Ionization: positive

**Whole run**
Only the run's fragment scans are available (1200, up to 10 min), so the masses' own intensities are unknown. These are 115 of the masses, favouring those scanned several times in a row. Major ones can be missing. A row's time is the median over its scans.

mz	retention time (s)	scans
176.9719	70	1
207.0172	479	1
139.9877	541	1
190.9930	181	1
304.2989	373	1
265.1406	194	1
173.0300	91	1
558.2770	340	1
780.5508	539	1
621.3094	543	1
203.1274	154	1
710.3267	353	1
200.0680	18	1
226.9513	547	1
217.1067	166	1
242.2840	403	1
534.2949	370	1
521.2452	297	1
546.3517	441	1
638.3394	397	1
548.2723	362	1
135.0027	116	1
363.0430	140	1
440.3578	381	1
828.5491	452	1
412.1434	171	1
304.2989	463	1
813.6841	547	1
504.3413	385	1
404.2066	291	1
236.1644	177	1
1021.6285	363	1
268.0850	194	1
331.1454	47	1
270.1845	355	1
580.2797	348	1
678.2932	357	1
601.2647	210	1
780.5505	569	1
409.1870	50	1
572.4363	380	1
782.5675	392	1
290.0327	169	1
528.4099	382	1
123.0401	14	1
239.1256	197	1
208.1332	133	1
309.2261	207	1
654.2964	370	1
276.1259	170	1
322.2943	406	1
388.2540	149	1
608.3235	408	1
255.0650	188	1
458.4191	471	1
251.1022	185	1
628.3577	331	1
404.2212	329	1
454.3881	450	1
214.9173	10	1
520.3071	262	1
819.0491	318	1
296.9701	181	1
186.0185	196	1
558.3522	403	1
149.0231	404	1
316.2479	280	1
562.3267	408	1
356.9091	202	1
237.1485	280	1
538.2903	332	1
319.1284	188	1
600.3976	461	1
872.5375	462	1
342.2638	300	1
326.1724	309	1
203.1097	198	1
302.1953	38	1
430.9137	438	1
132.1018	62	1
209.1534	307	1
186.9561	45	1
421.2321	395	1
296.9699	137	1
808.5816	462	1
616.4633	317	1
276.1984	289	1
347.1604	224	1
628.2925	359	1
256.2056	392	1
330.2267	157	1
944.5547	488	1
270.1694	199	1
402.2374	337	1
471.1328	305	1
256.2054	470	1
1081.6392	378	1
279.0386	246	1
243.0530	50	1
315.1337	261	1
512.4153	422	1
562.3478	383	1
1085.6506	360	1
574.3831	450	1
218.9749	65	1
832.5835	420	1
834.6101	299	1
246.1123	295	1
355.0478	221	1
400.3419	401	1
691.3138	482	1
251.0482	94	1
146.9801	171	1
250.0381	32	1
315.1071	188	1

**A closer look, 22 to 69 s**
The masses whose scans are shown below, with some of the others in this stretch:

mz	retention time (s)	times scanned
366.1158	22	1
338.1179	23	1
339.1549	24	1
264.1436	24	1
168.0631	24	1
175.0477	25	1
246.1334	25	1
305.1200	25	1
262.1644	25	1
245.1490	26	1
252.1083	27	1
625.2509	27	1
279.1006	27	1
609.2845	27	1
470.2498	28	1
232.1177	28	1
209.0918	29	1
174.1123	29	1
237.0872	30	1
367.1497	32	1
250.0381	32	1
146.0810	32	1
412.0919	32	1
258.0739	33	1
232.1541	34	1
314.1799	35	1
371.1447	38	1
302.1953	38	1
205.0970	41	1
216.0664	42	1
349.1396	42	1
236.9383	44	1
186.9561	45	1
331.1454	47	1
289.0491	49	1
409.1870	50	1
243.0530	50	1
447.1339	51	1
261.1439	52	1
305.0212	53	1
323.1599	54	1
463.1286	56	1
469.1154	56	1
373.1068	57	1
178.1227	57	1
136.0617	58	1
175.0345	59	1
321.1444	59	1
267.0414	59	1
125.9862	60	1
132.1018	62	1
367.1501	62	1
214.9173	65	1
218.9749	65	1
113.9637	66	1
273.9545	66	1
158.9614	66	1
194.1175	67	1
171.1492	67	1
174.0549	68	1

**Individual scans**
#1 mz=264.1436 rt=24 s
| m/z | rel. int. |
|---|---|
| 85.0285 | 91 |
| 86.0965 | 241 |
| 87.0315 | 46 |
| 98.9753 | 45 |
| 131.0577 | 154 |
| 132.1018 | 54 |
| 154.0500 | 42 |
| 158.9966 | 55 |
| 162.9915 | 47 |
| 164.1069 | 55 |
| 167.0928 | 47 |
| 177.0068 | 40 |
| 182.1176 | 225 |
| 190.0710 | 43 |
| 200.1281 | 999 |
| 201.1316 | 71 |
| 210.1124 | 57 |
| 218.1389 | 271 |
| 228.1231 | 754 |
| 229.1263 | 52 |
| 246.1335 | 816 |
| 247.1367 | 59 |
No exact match. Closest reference: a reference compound, CC(C)CC(NC(C=O)C(O)C(O)C(O)CO)C(=O)O ([M+H]+ 294.1547), shifted by -30.0106 (-CH2O). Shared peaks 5, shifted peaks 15. That gives C11H21NO6 ([M+H]+). Treat the relationship as a lead only.
Annotated peaks: 85.0285 C4H5O2+; 86.0965 C5H12N+; 132.1018 C6H14NO2+; 164.1069 C10H14NO+; 182.1176 C10H16NO2+; 190.0710 C7H12NO5+; 200.1281 C10H18NO3+; 210.1124 C11H16NO3+; 218.1389 C10H20NO4+; 228.1231 C11H18NO4+; 246.1335 C11H20NO5+

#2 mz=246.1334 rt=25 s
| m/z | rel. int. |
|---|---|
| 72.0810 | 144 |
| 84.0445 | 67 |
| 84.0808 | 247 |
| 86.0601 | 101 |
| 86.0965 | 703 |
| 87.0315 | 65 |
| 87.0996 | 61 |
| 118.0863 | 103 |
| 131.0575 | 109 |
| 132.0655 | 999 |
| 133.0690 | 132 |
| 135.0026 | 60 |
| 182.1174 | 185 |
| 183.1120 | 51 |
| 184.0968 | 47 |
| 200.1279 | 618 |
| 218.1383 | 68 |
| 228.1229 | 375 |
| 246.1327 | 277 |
Elutes with scan 1, and the two masses fit one molecule, C11H21NO6, as [M+H]+ there and [M+H-H2O]+ here. The ion is then C11H20NO5+.
Annotated peaks: 72.0810 C4H10N+; 84.0445 C4H6NO+; 84.0808 C5H10N+; 86.0601 C4H8NO+; 86.0965 C5H12N+; 118.0863 C5H12NO2+; 132.0655 C5H10NO3+; 182.1174 C10H16NO2+; 184.0968 C9H14NO3+; 200.1279 C10H18NO3+; 218.1383 C10H20NO4+; 228.1229 C11H18NO4+; 246.1327 precursor

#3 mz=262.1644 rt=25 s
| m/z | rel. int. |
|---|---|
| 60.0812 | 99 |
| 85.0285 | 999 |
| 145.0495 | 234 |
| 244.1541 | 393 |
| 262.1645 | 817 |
CAR 5:0;O, C12H23NO5, [M+H]+; acylcarnitine by its class-specific fragments.
Annotated peaks: 60.0812 C3H10N+; 85.0285 C4H5O2+; 145.0495 C6H9O4+; 244.1541 C12H22NO4+; 262.1645 precursor

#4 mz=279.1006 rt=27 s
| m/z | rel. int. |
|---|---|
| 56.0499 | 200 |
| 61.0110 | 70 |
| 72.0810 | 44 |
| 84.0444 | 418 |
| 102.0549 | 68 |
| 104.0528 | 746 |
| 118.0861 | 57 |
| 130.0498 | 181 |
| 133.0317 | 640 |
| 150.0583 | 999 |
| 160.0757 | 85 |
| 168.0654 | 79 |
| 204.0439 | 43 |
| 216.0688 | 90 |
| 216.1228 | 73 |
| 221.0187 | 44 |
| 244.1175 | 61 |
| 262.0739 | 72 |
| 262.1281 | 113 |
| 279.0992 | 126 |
gamma-Glutamylmethionine, C10H18N2O5S, [M+H]+, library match (level 2). SMILES C(CC(N)C(=O)O)C(O)=NC(CCSC)C(=O)O. Belongs to Organic acids and derivatives > Carboxylic acids and derivatives.
Annotated peaks: 56.0499 C3H6N+; 61.0110 C2H5S+; 84.0444 C4H6NO+; 102.0549 C4H8NO2+ (*CCC(N)C(=O)O); 104.0528 C4H10NS+; 130.0498 C5H8NO3+; 133.0317 C5H9O2S+ (*C(CCSC)C(=O)O); 150.0583 C5H12NO2S+; 168.0654 C8H10NO3+; 216.0688 C9H14NO3S+; 262.0739 C10H16NO5S+; 279.0992 precursor

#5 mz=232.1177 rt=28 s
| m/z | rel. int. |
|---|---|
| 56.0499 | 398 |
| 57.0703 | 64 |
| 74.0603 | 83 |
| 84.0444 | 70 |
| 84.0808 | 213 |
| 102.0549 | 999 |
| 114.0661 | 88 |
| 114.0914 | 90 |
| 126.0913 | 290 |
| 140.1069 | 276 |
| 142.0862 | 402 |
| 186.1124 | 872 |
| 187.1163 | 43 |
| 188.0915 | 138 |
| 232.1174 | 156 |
Likely formula C10H17NO5 ([M+H]+, ion C10H18NO5+). (p = 0.96). Likely class: Carboxylic acids and derivatives.
Annotated peaks: 56.0499 C3H6N+; 57.0703 C4H9+; 74.0603 C3H8NO+; 84.0444 C4H6NO+; 84.0808 C5H10N+; 102.0549 C4H8NO2+; 114.0914 C6H12NO+; 126.0913 C7H12NO+; 140.1069 C8H14NO+; 142.0862 C7H12NO2+; 186.1124 C9H16NO3+; 188.0915 C8H14NO4+; 232.1174 precursor

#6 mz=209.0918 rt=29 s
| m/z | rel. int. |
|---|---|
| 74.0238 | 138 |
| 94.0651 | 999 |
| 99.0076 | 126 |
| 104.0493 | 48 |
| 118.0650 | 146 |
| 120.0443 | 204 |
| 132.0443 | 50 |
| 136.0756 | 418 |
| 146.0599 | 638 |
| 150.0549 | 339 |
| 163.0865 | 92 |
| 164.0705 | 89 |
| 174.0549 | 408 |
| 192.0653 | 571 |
C10H12N2O3, seen as [M+H]+. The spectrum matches Kynurenine, Nc1ccccc1C(=O)CC(N)C(=O)O (MSI level 2). Compound class: Organooxygen compounds.
Annotated peaks: 74.0238 C2H4NO2+; 94.0651 C6H8N+ (*c1ccccc1N); 99.0076 C4H3O3+; 104.0493 C7H6N+; 118.0650 C8H8N+; 120.0443 C7H6NO+ (*C(=O)c1ccccc1N); 132.0443 C8H6NO+; 136.0756 C8H10NO+ (*CC(=O)c1ccccc1N); 146.0599 C9H8NO+; 150.0549 C8H8NO2+; 163.0865 C9H11N2O+; 164.0705 C9H10NO2+; 174.0549 C10H8NO2+; 192.0653 C10H10NO3+

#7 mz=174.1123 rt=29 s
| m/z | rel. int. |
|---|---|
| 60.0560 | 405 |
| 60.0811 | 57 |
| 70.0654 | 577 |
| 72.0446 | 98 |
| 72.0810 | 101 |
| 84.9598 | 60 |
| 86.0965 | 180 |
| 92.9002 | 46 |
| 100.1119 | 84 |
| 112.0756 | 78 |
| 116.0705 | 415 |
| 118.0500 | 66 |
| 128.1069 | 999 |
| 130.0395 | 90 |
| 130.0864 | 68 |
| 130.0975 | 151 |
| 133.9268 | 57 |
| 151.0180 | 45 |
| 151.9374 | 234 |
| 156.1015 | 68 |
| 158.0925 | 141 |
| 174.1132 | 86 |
Ion formula C8H16NO3+; adduct and structure open. (p = 1.00). Likely class: Carboxylic acids and derivatives.
Annotated peaks: 60.0811 C3H10N+; 70.0654 C4H8N+; 72.0446 C3H6NO+; 72.0810 C4H10N+; 86.0965 C5H12N+; 100.1119 C6H14N+; 112.0756 C6H10NO+; 116.0705 C5H10NO2+; 118.0500 C4H8NO3+; 128.1069 C7H14NO+; 130.0864 C6H12NO2+; 156.1015 C8H14NO2+; 174.1132 precursor

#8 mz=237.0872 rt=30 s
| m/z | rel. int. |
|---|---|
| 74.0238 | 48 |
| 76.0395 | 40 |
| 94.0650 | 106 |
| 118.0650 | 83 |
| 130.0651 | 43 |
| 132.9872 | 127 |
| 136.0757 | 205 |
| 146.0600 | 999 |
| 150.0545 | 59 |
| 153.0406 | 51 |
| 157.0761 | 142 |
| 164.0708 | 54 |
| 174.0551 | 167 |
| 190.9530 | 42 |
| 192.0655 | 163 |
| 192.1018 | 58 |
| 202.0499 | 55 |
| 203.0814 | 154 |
C11H12N2O4, [M+H]+: Formylkynurenine or an isomer (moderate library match). NC(CC(=O)c1ccccc1NC=O)C(=O)O. Class: Organic oxygen compounds > Organooxygen compounds.
Annotated peaks: 74.0238 C2H4NO2+; 94.0650 C6H8N+; 118.0650 C8H8N+; 130.0651 C9H8N+; 136.0757 C8H10NO+; 146.0600 C9H8NO+; 150.0545 C8H8NO2+; 164.0708 C9H10NO2+; 174.0551 C10H8NO2+; 192.0655 C10H10NO3+; 202.0499 C11H8NO3+

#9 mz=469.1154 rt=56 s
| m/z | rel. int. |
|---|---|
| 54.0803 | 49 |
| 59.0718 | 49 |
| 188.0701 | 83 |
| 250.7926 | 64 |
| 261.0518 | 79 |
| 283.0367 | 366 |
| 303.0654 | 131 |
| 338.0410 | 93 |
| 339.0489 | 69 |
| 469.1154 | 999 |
Formula candidates: C28H18N2NaO4+, score 0.12. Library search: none.

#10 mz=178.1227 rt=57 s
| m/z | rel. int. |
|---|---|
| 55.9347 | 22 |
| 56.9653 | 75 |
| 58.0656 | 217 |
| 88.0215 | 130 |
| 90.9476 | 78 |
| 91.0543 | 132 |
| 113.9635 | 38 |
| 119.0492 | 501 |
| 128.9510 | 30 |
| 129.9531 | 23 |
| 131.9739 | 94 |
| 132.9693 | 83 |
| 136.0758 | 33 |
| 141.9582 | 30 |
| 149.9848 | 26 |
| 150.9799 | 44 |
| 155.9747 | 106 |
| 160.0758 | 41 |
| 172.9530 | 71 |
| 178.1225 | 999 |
Likely formula C11H15NO ([M+H]+, ion C11H16NO+). A better scan would help confirm this. (p = 0.80).
Annotated peaks: 58.0656 C3H8N+; 91.0543 C7H7+; 119.0492 C8H7O+; 136.0758 C8H10NO+; 178.1225 precursor

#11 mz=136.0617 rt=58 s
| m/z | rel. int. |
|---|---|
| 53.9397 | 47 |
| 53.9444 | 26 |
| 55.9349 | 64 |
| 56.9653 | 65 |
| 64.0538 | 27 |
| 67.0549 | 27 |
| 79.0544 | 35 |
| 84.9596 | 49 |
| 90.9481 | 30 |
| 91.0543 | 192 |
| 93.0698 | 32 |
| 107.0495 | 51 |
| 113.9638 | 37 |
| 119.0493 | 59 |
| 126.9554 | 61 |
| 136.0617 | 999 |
Best ion formula, uncertain: C5H6N5+. A better scan would help confirm this.

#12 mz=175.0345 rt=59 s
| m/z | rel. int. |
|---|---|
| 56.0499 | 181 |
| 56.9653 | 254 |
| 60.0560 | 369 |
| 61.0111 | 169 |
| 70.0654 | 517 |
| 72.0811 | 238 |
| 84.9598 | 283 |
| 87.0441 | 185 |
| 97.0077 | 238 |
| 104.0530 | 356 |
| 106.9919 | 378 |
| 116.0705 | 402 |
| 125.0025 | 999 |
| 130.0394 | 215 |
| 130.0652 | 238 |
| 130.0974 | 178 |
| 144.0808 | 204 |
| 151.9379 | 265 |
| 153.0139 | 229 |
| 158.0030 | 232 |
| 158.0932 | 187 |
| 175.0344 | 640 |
Likely inorganic or metal-containing ion. A better scan would help confirm this. (p = 0.77)

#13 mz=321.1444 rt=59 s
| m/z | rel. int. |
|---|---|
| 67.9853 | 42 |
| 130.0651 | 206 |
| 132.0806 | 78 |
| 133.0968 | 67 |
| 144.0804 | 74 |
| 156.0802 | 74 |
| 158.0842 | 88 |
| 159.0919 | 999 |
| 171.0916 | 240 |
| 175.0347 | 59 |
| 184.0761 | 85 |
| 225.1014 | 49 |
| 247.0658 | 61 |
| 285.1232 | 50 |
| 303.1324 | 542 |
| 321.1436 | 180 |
Likely formula C16H20N2O5 ([M+H]+, ion C16H21N2O5+). A better scan would help confirm this. (p = 0.80).
Annotated peaks: 130.0651 C9H8N+; 132.0806 C9H10N+; 133.0968 C5H13N2O2+; 144.0804 C10H10N+; 156.0802 C11H10N+; 159.0919 C10H11N2+; 171.0916 C11H11N2+; 175.0347 C5H7N2O5+; 184.0761 C12H10NO+; 225.1014 C14H13N2O+; 285.1232 C16H17N2O3+; 321.1436 precursor

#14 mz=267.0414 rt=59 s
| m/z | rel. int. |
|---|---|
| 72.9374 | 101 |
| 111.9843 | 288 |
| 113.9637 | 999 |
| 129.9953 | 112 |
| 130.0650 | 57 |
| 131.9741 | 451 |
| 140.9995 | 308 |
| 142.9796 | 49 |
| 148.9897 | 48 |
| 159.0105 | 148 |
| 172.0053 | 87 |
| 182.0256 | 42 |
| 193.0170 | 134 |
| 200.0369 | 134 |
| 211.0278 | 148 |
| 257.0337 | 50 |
Probably not a sample metabolite as such: iron adduct ion, FeC10H15N2O3+. (p = 0.91)

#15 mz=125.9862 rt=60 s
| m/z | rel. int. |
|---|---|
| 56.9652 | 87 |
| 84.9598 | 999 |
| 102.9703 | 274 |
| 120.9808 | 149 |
Probably not a sample metabolite as such: calcium adduct ion, CaC3H4NO2+. (p = 0.65)

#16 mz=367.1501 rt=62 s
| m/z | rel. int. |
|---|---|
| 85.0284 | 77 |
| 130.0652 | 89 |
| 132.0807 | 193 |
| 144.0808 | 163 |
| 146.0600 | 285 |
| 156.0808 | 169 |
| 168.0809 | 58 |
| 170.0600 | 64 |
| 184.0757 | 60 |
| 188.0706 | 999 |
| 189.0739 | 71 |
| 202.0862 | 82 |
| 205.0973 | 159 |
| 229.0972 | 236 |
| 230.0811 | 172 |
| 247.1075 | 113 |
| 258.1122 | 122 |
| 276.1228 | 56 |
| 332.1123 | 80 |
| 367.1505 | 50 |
Tentatively Tryptophan 2-C-mannoside, NC(Cc1c(C2OC(CO)C(O)C(O)C2O)[nH]c2ccccc12)C(=O)O (C17H22N2O7, [M+H]+). (p = 0.52).
Chance of each structure for C17H22N2O7 [M+H]+: Tryptophan 2-C-mannoside, NC(Cc1c(C2OC(CO)C(O)C(O)C2O)[nH]c2ccccc12)C(=O)O 0.52; 1-beta-D-Glucopyranosyl-L-tryptophan, NC(Cc1cn(C2OC(CO)C(O)C(O)C2O)c2ccccc12)C(=O)O 0.17; other 0.31
Annotated peaks: 85.0284 C4H5O2+; 130.0652 C9H8N+; 132.0807 C9H10N+; 144.0808 C10H10N+; 146.0600 C9H8NO+; 156.0808 C11H10N+; 168.0809 C12H10N+; 170.0600 C11H8NO+; 184.0757 C12H10NO+; 188.0706 C11H10NO2+; 202.0862 C12H12NO2+; 205.0973 C11H13N2O2+; 229.0972 C13H13N2O2+; 230.0811 C13H12NO3+; 247.1075 C13H15N2O3+; 258.1122 C15H16NO3+; 276.1228 C15H18NO4+; 332.1123 C17H18NO6+; 367.1505 precursor

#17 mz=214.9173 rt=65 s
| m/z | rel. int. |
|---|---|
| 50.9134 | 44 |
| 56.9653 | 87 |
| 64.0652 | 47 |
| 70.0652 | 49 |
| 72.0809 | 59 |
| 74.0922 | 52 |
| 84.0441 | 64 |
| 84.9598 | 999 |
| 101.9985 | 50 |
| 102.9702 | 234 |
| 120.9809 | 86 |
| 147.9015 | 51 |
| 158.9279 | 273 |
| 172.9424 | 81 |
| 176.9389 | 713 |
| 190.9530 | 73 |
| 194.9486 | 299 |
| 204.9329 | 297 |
Likely inorganic or metal-containing ion. (p = 0.80)

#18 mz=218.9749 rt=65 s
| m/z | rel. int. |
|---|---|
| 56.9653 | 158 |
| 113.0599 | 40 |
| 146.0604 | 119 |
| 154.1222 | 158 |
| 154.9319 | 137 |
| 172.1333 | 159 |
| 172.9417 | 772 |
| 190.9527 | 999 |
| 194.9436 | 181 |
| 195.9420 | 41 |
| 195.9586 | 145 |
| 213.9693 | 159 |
Likely inorganic or metal-containing ion. (p = 0.80)

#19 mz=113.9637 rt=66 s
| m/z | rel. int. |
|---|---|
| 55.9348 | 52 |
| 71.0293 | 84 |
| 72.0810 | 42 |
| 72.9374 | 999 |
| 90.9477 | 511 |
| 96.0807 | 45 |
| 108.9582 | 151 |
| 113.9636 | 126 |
Probably not a sample metabolite as such: iron adduct ion, FeC2H4NO+. (p = 0.97)

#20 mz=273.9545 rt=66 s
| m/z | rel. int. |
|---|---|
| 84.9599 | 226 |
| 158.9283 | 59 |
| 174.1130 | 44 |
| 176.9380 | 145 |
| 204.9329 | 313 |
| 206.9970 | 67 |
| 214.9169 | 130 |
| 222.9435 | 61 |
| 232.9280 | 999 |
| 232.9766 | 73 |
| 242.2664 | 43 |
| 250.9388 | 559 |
Likely inorganic or metal-containing ion. (p = 0.80)

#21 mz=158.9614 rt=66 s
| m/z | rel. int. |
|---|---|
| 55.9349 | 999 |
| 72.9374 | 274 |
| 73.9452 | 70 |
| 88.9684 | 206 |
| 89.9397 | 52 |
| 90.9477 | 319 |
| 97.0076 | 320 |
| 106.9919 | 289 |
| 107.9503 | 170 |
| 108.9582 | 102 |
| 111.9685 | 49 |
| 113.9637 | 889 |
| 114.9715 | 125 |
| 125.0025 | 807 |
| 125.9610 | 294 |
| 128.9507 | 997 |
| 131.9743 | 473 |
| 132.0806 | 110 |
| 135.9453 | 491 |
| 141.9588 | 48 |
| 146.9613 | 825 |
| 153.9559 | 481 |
Likely salt cluster ion. (p = 0.80)

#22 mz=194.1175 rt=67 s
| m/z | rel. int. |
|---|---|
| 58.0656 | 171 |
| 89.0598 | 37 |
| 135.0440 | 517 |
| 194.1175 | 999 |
Tentatively (4-carboxyphenyl)methyl-trimethylazanium, C[N+](C)(C)Cc1ccc(C(=O)O)cc1 (C11H16NO2, [M]+). (p = 0.57).
Chance of each structure for C11H16NO2 [M]+: (4-carboxyphenyl)methyl-trimethylazanium, C[N+](C)(C)Cc1ccc(C(=O)O)cc1 0.57; (3-carboxyphenyl)methyl-trimethylazanium, C[N+](C)(C)Cc1cccc(C(=O)O)c1 0.06; other 0.37
Annotated peaks: 58.0656 C3H8N+; 135.0440 C8H7O2+; 194.1175 precursor

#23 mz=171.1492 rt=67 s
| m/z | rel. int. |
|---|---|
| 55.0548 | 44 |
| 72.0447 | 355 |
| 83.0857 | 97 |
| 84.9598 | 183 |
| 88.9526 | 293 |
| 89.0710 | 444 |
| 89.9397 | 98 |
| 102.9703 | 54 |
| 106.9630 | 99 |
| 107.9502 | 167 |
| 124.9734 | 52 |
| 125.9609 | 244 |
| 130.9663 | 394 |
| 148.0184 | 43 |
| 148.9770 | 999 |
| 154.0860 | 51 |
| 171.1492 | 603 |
Best ion formula, uncertain: C9H19N2O+. Much of the strong signal is not assigned to this ion.

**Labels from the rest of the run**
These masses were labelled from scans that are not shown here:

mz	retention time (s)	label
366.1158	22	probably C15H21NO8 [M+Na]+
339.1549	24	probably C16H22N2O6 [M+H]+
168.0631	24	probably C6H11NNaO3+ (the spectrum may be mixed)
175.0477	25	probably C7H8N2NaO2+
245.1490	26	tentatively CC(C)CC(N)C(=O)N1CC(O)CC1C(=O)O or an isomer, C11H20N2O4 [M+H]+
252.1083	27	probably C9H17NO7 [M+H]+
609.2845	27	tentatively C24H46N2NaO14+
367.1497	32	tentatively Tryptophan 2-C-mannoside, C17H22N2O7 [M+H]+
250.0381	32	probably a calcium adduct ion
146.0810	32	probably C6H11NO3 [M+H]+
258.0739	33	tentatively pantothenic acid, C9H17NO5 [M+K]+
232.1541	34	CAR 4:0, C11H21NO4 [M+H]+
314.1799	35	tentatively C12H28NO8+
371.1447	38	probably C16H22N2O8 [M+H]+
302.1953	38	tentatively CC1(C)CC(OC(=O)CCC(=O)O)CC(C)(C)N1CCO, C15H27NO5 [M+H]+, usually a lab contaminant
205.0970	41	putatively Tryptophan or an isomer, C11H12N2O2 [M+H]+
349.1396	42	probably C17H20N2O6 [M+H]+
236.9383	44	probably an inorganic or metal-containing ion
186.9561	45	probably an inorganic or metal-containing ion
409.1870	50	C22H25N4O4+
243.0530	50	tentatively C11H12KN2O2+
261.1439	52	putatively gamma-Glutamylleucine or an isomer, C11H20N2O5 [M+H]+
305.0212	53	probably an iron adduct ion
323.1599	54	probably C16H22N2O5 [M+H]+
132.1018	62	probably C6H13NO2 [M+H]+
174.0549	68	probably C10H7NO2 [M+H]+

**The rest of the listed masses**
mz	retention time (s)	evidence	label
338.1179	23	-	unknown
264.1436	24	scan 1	probably C11H21NO6 [M+H]+
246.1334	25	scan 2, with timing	probably [M+H-H2O]+ of the molecule that gives 264.1436 (C11H21NO6)
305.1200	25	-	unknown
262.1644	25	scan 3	CAR 5:0;O, C12H23NO5 [M+H]+
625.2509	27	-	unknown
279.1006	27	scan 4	putatively gamma-Glutamylmethionine, C10H18N2O5S [M+H]+
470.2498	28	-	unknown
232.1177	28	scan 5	probably C10H17NO5 [M+H]+
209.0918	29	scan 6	putatively Kynurenine, C10H12N2O3 [M+H]+
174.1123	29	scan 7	C8H16NO3+
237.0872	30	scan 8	tentatively Formylkynurenine or an isomer, C11H12N2O4 [M+H]+
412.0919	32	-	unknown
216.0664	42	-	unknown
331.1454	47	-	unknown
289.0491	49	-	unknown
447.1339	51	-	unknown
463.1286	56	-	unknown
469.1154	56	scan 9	unknown
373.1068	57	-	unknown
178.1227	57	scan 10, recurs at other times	probably C11H15NO [M+H]+ (perhaps background, or a peak's tail)
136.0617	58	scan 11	tentatively C5H6N5+
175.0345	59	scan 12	probably an inorganic or metal-containing ion
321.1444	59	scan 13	probably C16H20N2O5 [M+H]+
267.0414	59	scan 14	probably an iron adduct ion
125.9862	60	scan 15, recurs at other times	probably a calcium adduct ion (perhaps background, or a peak's tail)
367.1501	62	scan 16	tentatively Tryptophan 2-C-mannoside, C17H22N2O7 [M+H]+
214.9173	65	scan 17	probably an inorganic or metal-containing ion
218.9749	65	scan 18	probably an inorganic or metal-containing ion
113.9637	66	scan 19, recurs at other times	probably an iron adduct ion (perhaps background, or a peak's tail)
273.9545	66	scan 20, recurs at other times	probably an inorganic or metal-containing ion (perhaps background, or a peak's tail)
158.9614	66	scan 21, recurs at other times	probably a salt cluster ion (perhaps background, or a peak's tail)
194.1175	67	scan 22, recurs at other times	tentatively (4-carboxyphenyl)methyl-trimethylazanium, C11H16NO2 [M]+, usually a lab contaminant (perhaps background, or a peak's tail)
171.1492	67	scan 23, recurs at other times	tentatively C9H19N2O+ (the spectrum may be mixed) (perhaps background, or a peak's tail)

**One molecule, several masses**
- At 24 s, 2 masses probably come from one molecule, C11H21NO6: 264.1436 [M+H]+ and 246.1334 [M+H-H2O]+.